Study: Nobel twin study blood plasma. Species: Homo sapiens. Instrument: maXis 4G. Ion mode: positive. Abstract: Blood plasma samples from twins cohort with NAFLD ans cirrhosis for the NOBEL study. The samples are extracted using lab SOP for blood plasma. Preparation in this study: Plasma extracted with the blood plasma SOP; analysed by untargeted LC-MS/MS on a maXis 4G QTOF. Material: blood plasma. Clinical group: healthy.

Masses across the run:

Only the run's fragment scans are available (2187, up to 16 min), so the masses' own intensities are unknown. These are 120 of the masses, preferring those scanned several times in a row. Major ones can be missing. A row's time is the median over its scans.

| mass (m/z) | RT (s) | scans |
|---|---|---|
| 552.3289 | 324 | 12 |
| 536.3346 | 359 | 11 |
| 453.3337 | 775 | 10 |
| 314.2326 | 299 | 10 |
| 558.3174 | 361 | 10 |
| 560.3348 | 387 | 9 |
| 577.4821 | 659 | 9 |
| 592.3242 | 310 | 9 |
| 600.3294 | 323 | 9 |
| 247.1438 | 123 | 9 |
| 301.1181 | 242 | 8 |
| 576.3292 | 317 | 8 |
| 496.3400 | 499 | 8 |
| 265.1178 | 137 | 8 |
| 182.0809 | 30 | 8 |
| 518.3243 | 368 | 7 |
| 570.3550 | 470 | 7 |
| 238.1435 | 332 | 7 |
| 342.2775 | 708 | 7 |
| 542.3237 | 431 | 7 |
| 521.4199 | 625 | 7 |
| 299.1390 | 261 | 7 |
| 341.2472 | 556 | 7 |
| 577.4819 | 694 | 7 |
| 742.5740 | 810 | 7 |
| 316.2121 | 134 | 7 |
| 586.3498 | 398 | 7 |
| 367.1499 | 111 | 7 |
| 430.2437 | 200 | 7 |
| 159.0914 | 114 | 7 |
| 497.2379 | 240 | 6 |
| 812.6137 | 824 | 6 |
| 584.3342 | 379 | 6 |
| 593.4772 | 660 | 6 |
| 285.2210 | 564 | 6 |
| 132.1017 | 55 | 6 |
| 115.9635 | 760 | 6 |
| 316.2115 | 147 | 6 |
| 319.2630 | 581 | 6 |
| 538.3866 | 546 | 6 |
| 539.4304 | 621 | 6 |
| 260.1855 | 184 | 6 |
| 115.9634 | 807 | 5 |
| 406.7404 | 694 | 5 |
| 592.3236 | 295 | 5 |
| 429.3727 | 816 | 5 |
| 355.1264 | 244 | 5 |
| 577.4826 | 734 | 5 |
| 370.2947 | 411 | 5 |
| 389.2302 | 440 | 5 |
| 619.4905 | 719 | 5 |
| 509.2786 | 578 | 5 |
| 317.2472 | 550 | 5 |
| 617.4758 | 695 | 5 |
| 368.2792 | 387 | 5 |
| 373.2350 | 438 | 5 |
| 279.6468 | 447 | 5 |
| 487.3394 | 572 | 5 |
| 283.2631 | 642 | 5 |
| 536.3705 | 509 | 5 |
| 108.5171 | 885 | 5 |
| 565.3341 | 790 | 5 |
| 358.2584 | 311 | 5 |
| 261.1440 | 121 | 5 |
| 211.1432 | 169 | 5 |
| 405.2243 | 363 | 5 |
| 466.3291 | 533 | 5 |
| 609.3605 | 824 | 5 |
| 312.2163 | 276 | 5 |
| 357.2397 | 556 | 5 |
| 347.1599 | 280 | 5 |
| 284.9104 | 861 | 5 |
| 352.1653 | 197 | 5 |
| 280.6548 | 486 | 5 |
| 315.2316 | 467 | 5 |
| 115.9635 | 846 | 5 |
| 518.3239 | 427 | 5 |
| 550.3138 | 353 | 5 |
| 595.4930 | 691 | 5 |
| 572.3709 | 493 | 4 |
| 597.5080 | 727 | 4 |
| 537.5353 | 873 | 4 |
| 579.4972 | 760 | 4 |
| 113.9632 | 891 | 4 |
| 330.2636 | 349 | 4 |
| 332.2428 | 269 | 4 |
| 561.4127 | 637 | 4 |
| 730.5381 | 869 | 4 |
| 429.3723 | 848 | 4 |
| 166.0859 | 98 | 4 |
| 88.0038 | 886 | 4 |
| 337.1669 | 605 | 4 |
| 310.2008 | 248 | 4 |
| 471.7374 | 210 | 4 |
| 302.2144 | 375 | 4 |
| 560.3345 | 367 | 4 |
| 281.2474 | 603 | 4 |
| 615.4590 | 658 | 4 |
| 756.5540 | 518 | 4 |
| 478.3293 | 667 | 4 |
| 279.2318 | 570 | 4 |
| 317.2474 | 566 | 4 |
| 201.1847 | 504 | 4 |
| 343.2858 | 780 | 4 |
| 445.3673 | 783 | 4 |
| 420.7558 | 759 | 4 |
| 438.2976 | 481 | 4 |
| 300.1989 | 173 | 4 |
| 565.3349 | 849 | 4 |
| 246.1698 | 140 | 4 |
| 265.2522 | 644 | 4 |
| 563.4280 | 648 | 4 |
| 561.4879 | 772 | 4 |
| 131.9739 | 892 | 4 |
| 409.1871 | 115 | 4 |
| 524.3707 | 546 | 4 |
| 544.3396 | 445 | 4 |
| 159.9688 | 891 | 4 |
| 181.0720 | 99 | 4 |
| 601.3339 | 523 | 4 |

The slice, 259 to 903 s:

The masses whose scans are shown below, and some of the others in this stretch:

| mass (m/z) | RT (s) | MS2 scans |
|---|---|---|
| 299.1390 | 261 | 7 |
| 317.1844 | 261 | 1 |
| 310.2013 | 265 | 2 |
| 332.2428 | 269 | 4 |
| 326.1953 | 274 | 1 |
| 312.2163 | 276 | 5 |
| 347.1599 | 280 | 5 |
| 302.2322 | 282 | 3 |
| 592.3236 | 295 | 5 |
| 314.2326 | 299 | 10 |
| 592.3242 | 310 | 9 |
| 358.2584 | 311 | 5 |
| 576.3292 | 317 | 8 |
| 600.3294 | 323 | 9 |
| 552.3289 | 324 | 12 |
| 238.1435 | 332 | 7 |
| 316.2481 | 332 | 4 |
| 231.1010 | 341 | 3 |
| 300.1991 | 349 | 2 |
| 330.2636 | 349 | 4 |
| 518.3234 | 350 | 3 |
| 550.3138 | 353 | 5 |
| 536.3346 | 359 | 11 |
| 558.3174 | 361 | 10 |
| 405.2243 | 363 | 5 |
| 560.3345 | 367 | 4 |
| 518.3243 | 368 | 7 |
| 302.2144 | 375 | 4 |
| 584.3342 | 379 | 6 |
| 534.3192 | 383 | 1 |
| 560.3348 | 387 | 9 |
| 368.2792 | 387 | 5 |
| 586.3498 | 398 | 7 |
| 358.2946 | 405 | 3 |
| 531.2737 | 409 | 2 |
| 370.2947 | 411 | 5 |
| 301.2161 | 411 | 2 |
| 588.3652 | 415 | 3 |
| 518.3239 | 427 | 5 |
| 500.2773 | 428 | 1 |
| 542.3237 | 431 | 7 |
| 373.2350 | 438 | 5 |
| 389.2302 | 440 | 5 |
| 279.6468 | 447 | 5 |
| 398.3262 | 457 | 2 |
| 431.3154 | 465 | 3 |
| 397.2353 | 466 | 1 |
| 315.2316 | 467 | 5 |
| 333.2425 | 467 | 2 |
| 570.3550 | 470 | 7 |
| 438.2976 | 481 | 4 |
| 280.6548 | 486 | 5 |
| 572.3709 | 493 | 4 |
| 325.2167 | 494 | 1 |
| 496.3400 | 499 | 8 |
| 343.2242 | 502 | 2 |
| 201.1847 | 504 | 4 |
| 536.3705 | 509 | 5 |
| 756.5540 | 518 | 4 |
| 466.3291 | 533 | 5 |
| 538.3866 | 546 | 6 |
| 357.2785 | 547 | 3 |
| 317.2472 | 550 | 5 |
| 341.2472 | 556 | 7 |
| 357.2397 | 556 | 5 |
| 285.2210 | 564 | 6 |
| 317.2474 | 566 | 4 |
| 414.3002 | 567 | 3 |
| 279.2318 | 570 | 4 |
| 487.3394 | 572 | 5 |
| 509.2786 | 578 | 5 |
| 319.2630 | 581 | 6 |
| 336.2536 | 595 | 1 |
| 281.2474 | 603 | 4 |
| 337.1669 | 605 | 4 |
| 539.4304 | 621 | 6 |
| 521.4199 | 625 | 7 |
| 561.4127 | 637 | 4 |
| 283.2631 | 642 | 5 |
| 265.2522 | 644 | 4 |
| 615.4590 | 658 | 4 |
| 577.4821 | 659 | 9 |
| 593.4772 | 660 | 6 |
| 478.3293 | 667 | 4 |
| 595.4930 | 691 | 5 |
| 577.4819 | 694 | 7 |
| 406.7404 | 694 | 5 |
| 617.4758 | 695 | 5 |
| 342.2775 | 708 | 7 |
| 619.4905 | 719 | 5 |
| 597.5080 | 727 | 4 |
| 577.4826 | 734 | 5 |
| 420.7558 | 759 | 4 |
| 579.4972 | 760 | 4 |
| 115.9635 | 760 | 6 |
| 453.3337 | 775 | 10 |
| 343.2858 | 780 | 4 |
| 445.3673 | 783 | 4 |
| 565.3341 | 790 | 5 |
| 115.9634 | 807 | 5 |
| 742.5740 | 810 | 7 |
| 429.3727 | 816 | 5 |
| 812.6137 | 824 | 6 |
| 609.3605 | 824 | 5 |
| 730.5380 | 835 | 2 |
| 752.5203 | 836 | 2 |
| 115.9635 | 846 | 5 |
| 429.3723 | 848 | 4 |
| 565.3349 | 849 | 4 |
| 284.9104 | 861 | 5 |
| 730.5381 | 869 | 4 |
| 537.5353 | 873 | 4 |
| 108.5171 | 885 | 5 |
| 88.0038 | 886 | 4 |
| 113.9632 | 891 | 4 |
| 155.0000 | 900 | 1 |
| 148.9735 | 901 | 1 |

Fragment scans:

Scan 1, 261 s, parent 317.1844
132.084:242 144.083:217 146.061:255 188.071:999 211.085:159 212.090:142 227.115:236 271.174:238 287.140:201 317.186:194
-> Ion formula probably C18H25N2O3+. A better scan would help confirm this. Some main peaks are unassigned, so the spectrum may be mixed.

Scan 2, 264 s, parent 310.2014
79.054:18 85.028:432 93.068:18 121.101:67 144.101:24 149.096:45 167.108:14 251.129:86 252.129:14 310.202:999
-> Composition C17H28NO4+; not identified further.
Annotated peaks:
- m/z 79.054 C6H7+
- m/z 85.028 C4H5O2+
- m/z 121.101 C9H13+
- m/z 144.101 C7H14NO2+
- m/z 149.096 C10H13O+
- m/z 310.202 C17H28NO4+ precursor

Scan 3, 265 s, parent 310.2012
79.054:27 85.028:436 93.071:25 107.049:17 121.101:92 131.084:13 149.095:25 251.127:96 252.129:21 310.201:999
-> [M+H]+ of CAR 10:3, C17H27NO4 (rule-based lipid annotation).
Annotated peaks:
- m/z 79.054 C6H7+
- m/z 85.028 C4H5O2+
- m/z 121.101 C9H13+
- m/z 149.095 C10H13O+
- m/z 251.127 C14H19O4+ (loss of C3H9N)
- m/z 310.201 C17H28NO4+ precursor

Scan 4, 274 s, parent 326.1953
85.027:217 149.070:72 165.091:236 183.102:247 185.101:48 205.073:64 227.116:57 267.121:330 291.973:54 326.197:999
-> [M+H]+ of CAR 10:3;O, C17H27NO5 (rule-based lipid annotation).
Annotated peaks:
- m/z 165.091 C10H13O2+
- m/z 267.121 C14H19O5+ (loss of C3H9N)
- m/z 326.197 C17H28NO5+ precursor

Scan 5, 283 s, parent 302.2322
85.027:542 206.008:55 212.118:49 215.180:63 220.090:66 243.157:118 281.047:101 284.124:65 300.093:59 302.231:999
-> Composition C16H32NO4+; not identified further.
Annotated peaks:
- m/z 85.027 C4H5O2+
- m/z 302.231 C16H32NO4+ precursor

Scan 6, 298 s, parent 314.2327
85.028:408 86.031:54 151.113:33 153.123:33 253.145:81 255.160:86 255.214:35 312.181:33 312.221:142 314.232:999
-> Composition C17H32NO4+; not identified further. Likely class: Fatty Acyls.
Annotated peaks:
- m/z 85.028 C4H5O2+
- m/z 314.232 C17H32NO4+ precursor

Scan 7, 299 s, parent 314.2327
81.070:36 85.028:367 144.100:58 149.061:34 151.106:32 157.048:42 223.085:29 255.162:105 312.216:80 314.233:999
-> Composition C17H32NO4+; not identified further.
Annotated peaks:
- m/z 81.070 C6H9+
- m/z 85.028 C4H5O2+
- m/z 157.048 C7H9O4+
- m/z 314.233 C17H32NO4+ precursor

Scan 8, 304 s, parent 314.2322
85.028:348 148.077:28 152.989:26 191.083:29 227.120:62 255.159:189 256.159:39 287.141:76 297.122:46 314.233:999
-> [M+H]+ of CAR 10:1, C17H31NO4 (rule-based lipid annotation).
Annotated peaks:
- m/z 85.028 C4H5O2+
- m/z 314.233 C17H32NO4+ precursor

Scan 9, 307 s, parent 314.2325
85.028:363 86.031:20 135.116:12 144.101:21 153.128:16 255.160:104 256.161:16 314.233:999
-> Composition C17H32NO4+; not identified further.
Annotated peaks:
- m/z 85.028 C4H5O2+
- m/z 144.101 C7H14NO2+
- m/z 314.233 C17H32NO4+ precursor

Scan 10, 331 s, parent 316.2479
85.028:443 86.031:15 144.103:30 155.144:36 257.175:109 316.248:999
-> Fragments are those of a acylcarnitine. Mass fits CAR 10:0, C17H33NO4, as [M+H]+.
Annotated peaks:
- m/z 85.028 C4H5O2+
- m/z 257.175 C14H25O4+ (loss of C3H9N)
- m/z 316.248 C17H34NO4+ precursor

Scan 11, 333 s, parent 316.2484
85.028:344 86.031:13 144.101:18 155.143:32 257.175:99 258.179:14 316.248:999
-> Level 3: CAR 10:0 | C17H33NO4 | [M+H]+.
Annotated peaks:
- m/z 85.028 C4H5O2+
- m/z 144.101 C7H14NO2+
- m/z 155.143 C10H19O+
- m/z 316.248 C17H34NO4+ precursor

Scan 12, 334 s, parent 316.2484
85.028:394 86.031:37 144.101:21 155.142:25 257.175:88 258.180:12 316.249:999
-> Level 3: CAR 10:0 | C17H33NO4 | [M+H]+. The spectrum gives chain length, not branching or attachment site.
Annotated peaks:
- m/z 85.028 C4H5O2+
- m/z 144.101 C7H14NO2+
- m/z 155.142 C10H19O+
- m/z 316.249 C17H34NO4+ precursor

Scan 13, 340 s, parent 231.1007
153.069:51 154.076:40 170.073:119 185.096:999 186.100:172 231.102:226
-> Composition C14H15O3+; not identified further.
Annotated peaks:
- m/z 153.069 C12H9+ (loss of C2H6O3)
- m/z 170.073 C12H10O+•
- m/z 185.096 C13H13O+ (loss of CH2O2)
- m/z 231.102 C14H15O3+ precursor

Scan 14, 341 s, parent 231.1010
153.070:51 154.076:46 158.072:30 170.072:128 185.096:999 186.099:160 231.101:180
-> Composition C14H15O3+; not identified further.
Annotated peaks:
- m/z 153.070 C12H9+ (loss of C2H6O3)
- m/z 170.072 C12H10O+•
- m/z 185.096 C13H13O+ (loss of CH2O2)
- m/z 231.101 C14H15O3+ precursor

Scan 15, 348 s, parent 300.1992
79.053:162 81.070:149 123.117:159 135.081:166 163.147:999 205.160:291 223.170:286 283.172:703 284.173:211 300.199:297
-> Composition C16H30NO2S+; not identified further.
Annotated peaks:
- m/z 79.053 C6H7+
- m/z 81.070 C6H9+
- m/z 123.117 C9H15+
- m/z 163.147 C12H19+
- m/z 205.160 C11H25OS+ (loss of C5H5NO)
- m/z 283.172 C16H27O2S+ (loss of NH3)
- m/z 300.199 C16H30NO2S+ precursor

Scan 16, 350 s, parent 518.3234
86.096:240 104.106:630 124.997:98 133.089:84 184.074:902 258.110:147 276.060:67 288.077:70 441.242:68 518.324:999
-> Fragments are those of a lysophosphatidylcholine. Mass fits LPC 18:3, C26H48NO7P, as [M+H]+. Double-bond position and branching are not determined.
Annotated peaks:
- m/z 86.096 C5H12N+
- m/z 104.106 C5H14NO+
- m/z 258.110 C8H21NO6P+
- m/z 518.324 C26H49NO7P+ precursor

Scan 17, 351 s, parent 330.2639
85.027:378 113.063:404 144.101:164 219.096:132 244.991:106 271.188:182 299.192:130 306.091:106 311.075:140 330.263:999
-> [M+H]+ of CAR 11:0, C18H35NO4 (rule-based lipid annotation).
Annotated peaks:
- m/z 85.027 C4H5O2+
- m/z 144.101 C7H14NO2+
- m/z 330.263 C18H36NO4+ precursor

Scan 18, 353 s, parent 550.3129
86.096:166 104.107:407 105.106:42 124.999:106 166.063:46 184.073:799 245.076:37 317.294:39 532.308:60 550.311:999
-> Composition C26H49NO9P+; not identified further.
Annotated peaks:
- m/z 86.096 C5H12N+
- m/z 104.107 C5H14NO+
- m/z 124.999 C2H6O4P+
- m/z 550.311 C26H49NO9P+ precursor

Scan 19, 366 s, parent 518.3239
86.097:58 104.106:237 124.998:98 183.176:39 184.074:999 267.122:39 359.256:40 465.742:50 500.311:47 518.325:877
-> Lipid: LPC 18:3 (C26H48NO7P, [M+H]+).
Annotated peaks:
- m/z 104.106 C5H14NO+
- m/z 124.998 C2H6O4P+
- m/z 359.256 C23H35O3+
- m/z 500.311 C26H47NO6P+ (loss of H2O)
- m/z 518.325 C26H49NO7P+ precursor

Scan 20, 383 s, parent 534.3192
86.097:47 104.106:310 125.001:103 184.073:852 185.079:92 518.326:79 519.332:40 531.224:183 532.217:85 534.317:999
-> Ion C26H49NO8P+, likely [M+H]+ of C26H48NO8P; structure open.
Structure candidates for C26H48NO8P [M+H]+, most likely first:
- CCCc1oc(CCCCCCCCC(=O)OCC(O)COP(=O)([O-])OCC[N+](C)(C)C)c(C)c1C (in silico): 0.06
- CCCc1oc(CCCCCCCCC(=O)OC(CO)COP(=O)([O-])OCC[N+](C)(C)C)c(C)c1C (in silico): 0.04
- not listed: 0.90
Annotated peaks:
- m/z 86.097 C5H12N+
- m/z 104.106 C5H14NO+
- m/z 185.079 C9H13O4+
- m/z 534.317 C26H49NO8P+ precursor

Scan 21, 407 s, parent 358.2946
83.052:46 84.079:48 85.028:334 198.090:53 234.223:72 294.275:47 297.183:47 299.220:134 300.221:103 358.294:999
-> Ion formula probably C20H40NO4+.

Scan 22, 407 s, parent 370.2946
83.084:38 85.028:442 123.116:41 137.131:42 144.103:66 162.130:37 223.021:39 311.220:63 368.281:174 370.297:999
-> Precursor loses C3H9N to 311.220. Fragments with one fitting formula: 123.116 C9H15+, 85.028 C4H5O2+. No confident formula. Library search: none.

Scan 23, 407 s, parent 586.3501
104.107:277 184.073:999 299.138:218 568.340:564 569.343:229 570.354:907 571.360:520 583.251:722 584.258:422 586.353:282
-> Likely the lipid PC 22:4 (C30H52NO8P, [M+H]+).

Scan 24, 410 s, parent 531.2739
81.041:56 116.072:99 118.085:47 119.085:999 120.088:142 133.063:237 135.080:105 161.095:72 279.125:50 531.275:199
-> Fragments with one fitting formula: 135.080 C9H11O+, 119.085 C9H11+. No confident formula. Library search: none.

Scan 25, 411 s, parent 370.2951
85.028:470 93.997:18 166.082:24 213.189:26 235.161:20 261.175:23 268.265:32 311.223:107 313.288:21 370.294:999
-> Composition C21H40NO4+; not identified further. A better scan would help confirm this.
Annotated peaks:
- m/z 85.028 C4H5O2+
- m/z 370.294 C21H40NO4+ precursor

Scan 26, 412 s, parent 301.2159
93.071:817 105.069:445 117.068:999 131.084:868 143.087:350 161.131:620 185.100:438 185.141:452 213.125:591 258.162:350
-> Fragments with one fitting formula: 105.069 C8H9+. No confident formula. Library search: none.

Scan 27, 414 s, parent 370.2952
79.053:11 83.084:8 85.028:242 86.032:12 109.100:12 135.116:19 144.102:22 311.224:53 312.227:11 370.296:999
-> Ranked ion formulas (unconfirmed): C21H40NO4+ 0.69. Assuming C21H40NO4+: assigned product ions: 144.102 C7H14NO2+, 135.116 C10H15+, 109.100 C8H13+, 85.028 C4H5O2+, 79.053 C6H7+. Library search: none. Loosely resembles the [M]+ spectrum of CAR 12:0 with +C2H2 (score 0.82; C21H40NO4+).

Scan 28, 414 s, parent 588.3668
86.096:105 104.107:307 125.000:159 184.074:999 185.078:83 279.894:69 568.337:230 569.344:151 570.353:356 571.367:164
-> A weak lead: PC 22:3, C30H54NO8P, [M+H]+. A better scan would help confirm this.
Annotated peaks:
- m/z 86.096 C5H12N+
- m/z 104.107 C5H14NO+
- m/z 125.000 C2H6O4P+
- m/z 569.344 C30H52NO7P+•
- m/z 570.353 C30H53NO7P+ (loss of H2O)

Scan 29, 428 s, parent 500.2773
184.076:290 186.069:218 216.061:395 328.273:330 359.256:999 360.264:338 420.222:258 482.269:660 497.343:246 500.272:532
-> The ion is best explained as C25H43NO7P+.
Annotated peaks:
- m/z 359.256 C23H35O3+
- m/z 360.264 C19H39NO3P+
- m/z 500.272 C25H43NO7P+ precursor

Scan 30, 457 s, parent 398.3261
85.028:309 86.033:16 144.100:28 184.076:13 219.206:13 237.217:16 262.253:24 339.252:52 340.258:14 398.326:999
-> Lipid: CAR 16:1 (C23H43NO4, [M+H]+).
Annotated peaks:
- m/z 85.028 C4H5O2+
- m/z 339.252 C20H35O4+ (loss of C3H9N)
- m/z 398.326 C23H44NO4+ precursor

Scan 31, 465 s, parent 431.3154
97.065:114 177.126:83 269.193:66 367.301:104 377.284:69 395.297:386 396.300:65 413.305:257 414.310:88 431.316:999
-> Composition C27H43O4+; not identified further. A better scan would help confirm this.

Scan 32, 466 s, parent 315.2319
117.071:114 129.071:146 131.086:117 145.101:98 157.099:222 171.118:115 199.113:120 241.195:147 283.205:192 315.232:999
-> Composition C21H31O2+; not identified further. A better scan would help confirm this.

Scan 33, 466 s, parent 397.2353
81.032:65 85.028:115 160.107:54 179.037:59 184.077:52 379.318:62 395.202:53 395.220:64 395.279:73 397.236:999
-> Fragments with one fitting formula: 85.028 C4H5O2+. No confident formula. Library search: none.

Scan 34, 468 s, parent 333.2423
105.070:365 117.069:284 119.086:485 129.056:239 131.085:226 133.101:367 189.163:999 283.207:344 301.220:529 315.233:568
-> Composition C21H33O3+; not identified further.
Annotated peaks:
- m/z 105.070 C8H9+
- m/z 117.069 C9H9+
- m/z 119.086 C9H11+
- m/z 131.085 C10H11+
- m/z 133.101 C10H13+
- m/z 189.163 C14H21+

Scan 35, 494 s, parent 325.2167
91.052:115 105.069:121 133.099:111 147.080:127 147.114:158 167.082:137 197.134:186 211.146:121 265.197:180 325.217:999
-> Composition C22H29O2+; not identified further. A better scan would help confirm this.

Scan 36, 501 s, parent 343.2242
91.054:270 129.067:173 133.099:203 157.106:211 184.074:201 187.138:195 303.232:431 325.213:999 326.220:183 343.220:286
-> Composition C20H32NaO3+; not identified further.
Annotated peaks:
- m/z 91.054 C7H7+
- m/z 325.213 C20H30NaO2+ (loss of H2O)
- m/z 326.220 C20H31NaO2+•
- m/z 343.220 C20H32NaO3+ precursor

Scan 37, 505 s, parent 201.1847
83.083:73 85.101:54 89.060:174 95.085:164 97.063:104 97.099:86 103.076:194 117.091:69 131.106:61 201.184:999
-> Composition C12H25O2+; not identified further.
Annotated peaks:
- m/z 85.101 C6H13+
- m/z 95.085 C7H11+
- m/z 103.076 C5H11O2+ (loss of C7H14)
- m/z 117.091 C6H13O2+ (loss of C6H12)
- m/z 131.106 C7H15O2+ (loss of C5H10)
- m/z 201.184 C12H25O2+ precursor

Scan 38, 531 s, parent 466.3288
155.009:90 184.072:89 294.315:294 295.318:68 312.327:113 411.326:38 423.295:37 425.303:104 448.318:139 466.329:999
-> Composition C23H49NO6P+; not identified further.
Annotated peaks:
- m/z 155.009 C3H8O5P+
- m/z 294.315 C20H40N+
- m/z 448.318 C23H47NO5P+ (loss of H2O)
- m/z 466.329 C23H49NO6P+ precursor

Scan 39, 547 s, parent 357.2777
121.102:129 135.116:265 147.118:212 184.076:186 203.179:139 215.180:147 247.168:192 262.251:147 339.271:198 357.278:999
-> Fragments with one fitting formula: 135.116 C10H15+. No confident formula. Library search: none.

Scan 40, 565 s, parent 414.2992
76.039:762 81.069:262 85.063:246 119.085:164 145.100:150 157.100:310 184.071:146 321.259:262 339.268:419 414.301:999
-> Composition C26H40NO3+; not identified further.
Structure candidates for C26H41NO4 [M+H-H2O]+, most likely first:
- CC(CCC(=O)NCC(=O)O)C1CCC2C3CC=C4CC(O)CCC4(C)C3CCC12C: 0.22
- not listed: 0.78
Annotated peaks:
- m/z 76.039 C2H6NO2+
- m/z 81.069 C6H9+
- m/z 119.085 C9H11+
- m/z 145.100 C11H13+
- m/z 157.100 C12H13+
- m/z 414.301 C26H40NO3+ precursor

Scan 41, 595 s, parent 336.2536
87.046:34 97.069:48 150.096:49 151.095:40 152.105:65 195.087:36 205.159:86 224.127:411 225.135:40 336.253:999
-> Composition C20H34NO3+; not identified further.
Annotated peaks:
- m/z 224.127 C12H18NO3+
- m/z 336.253 C20H34NO3+ precursor

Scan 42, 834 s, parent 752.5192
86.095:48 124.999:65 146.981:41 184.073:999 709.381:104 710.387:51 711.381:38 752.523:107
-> Composition C40H76NNaO8P+; not identified further. Likely class: Glycerophospholipids. This ion alone may not settle the call.
Annotated peaks:
- m/z 86.095 C5H12N+
- m/z 146.981 C2H5NaO4P+
- m/z 752.523 C40H76NNaO8P+ precursor

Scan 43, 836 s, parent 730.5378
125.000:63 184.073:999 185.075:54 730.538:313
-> [M+H]+ of PC 32:2, C40H76NO8P (rule-based lipid annotation).
Annotated peaks:
- m/z 125.000 C2H6O4P+
- m/z 730.538 C40H77NO8P+ precursor

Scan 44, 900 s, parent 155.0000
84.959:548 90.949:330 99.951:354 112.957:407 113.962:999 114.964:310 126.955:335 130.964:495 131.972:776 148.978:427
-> Likely inorganic or metal-containing ion.

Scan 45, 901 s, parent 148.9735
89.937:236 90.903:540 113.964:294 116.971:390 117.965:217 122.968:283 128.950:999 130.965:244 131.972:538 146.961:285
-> Likely inorganic or metal-containing ion.

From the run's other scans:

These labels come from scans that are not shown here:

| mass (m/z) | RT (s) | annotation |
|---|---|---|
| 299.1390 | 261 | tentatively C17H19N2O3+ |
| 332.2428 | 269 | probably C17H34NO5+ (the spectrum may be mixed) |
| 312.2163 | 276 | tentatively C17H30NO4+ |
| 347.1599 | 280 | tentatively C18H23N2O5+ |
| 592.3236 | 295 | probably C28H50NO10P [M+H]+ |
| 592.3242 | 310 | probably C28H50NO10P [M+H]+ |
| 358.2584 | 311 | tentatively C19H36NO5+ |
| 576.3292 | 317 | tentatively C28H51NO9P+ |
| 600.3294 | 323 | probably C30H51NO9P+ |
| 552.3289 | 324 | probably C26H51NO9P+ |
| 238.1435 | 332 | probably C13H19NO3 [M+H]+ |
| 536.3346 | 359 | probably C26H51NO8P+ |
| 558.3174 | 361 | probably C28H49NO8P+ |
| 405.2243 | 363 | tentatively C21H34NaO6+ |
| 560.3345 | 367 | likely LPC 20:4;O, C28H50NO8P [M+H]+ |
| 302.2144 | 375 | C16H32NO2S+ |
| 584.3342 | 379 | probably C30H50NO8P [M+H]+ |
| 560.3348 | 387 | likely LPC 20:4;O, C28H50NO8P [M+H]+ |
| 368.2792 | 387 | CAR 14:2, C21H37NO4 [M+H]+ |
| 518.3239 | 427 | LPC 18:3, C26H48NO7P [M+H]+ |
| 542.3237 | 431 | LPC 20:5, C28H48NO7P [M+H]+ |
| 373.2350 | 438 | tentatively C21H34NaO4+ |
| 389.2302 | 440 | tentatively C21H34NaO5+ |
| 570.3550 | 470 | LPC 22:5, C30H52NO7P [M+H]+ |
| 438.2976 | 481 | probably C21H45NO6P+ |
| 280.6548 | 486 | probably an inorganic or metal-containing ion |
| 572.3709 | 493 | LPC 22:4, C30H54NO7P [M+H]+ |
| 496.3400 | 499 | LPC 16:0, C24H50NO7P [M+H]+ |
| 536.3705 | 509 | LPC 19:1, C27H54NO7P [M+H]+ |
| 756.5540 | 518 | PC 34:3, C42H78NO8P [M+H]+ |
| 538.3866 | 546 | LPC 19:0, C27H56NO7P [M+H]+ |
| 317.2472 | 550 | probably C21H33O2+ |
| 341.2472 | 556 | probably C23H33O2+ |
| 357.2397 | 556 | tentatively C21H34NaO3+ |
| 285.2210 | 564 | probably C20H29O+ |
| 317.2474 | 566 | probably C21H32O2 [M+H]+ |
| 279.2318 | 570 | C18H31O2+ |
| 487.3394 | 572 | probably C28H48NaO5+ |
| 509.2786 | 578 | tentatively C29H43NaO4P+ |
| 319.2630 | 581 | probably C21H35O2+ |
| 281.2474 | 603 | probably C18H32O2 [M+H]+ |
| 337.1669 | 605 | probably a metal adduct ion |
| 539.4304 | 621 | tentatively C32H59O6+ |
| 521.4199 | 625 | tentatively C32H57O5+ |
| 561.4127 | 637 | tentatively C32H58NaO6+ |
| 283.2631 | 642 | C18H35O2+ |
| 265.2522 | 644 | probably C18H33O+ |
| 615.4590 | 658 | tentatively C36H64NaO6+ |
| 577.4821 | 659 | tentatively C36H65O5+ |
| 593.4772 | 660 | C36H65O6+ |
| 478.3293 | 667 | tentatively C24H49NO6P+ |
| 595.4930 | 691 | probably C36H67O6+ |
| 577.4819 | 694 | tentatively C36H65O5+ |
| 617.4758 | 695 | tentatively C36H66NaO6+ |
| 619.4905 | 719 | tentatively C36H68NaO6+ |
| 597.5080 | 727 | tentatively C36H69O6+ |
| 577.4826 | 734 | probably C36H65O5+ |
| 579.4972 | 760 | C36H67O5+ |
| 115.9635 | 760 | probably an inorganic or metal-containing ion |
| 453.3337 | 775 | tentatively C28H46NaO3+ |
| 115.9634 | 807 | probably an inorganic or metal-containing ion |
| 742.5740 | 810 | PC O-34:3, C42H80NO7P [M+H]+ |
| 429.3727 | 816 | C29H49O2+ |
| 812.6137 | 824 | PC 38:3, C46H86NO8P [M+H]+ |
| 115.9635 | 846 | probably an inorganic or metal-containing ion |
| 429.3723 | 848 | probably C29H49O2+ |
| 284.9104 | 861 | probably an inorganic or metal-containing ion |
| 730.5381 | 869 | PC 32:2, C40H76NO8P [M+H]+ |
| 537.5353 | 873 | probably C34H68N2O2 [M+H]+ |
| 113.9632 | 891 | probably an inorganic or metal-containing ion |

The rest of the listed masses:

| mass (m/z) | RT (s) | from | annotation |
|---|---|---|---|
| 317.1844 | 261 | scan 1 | tentatively C18H25N2O3+ (the spectrum may be mixed) |
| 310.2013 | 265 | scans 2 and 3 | CAR 10:3, C17H27NO4 [M+H]+ |
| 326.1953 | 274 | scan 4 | CAR 10:3;O, C17H27NO5 [M+H]+ |
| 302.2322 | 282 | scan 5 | C16H32NO4+ |
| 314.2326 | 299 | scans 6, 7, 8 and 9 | CAR 10:1, C17H31NO4 [M+H]+ |
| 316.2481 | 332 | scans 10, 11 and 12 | CAR 10:0, C17H33NO4 [M+H]+ |
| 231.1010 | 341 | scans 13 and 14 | C14H15O3+ |
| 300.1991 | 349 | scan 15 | C16H30NO2S+ |
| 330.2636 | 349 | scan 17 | CAR 11:0, C18H35NO4 [M+H]+ |
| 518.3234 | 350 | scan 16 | LPC 18:3, C26H48NO7P [M+H]+ |
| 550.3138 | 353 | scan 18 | C26H49NO9P+ |
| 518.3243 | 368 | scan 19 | LPC 18:3, C26H48NO7P [M+H]+ |
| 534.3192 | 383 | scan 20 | probably C26H48NO8P [M+H]+ |
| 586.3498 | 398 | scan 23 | likely PC 22:4, C30H52NO8P [M+H]+ |
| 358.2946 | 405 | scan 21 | tentatively C20H40NO4+ |
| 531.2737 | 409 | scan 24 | no label |
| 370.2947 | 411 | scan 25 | probably C21H40NO4+ |
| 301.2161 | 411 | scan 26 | no label |
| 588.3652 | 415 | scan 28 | tentatively PC 22:3, C30H54NO8P [M+H]+ |
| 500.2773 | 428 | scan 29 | C25H43NO7P+ |
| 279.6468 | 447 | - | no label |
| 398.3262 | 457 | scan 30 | CAR 16:1, C23H43NO4 [M+H]+ |
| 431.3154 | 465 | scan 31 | probably C27H43O4+ |
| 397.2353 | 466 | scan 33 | no label |
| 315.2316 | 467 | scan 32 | probably C21H31O2+ |
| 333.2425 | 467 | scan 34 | C21H33O3+ |
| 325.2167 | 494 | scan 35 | probably C22H29O2+ |
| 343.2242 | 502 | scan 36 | C20H32NaO3+ |
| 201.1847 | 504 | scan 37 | C12H25O2+ |
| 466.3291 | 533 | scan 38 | C23H49NO6P+ |
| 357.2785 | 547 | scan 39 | no label |
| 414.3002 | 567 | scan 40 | C26H40NO3+ |
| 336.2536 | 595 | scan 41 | C20H34NO3+ |
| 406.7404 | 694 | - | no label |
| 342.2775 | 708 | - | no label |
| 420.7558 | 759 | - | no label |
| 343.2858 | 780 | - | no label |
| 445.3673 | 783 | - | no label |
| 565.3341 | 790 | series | probably an ethoxylated polymer, in a series 44.026 Da apart in neutral mass |
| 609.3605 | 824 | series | probably an ethoxylated polymer, in a series 44.026 Da apart in neutral mass |
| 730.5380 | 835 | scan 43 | PC 32:2, C40H76NO8P [M+H]+ |
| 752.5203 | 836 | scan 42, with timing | probably [M+Na]+ of the molecule that gives 730.5380 (PC 32:2) |
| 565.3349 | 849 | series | probably an ethoxylated polymer, in a series 44.026 Da apart in neutral mass |
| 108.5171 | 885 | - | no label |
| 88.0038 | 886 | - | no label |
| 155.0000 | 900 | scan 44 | probably an inorganic or metal-containing ion |
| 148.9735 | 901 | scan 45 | probably an inorganic or metal-containing ion |

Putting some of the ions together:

- At 835 s, 2 masses probably come from one molecule, PC 32:2 (C40H76NO8P): 730.5380 [M+H]+ and 752.5203 [M+Na]+.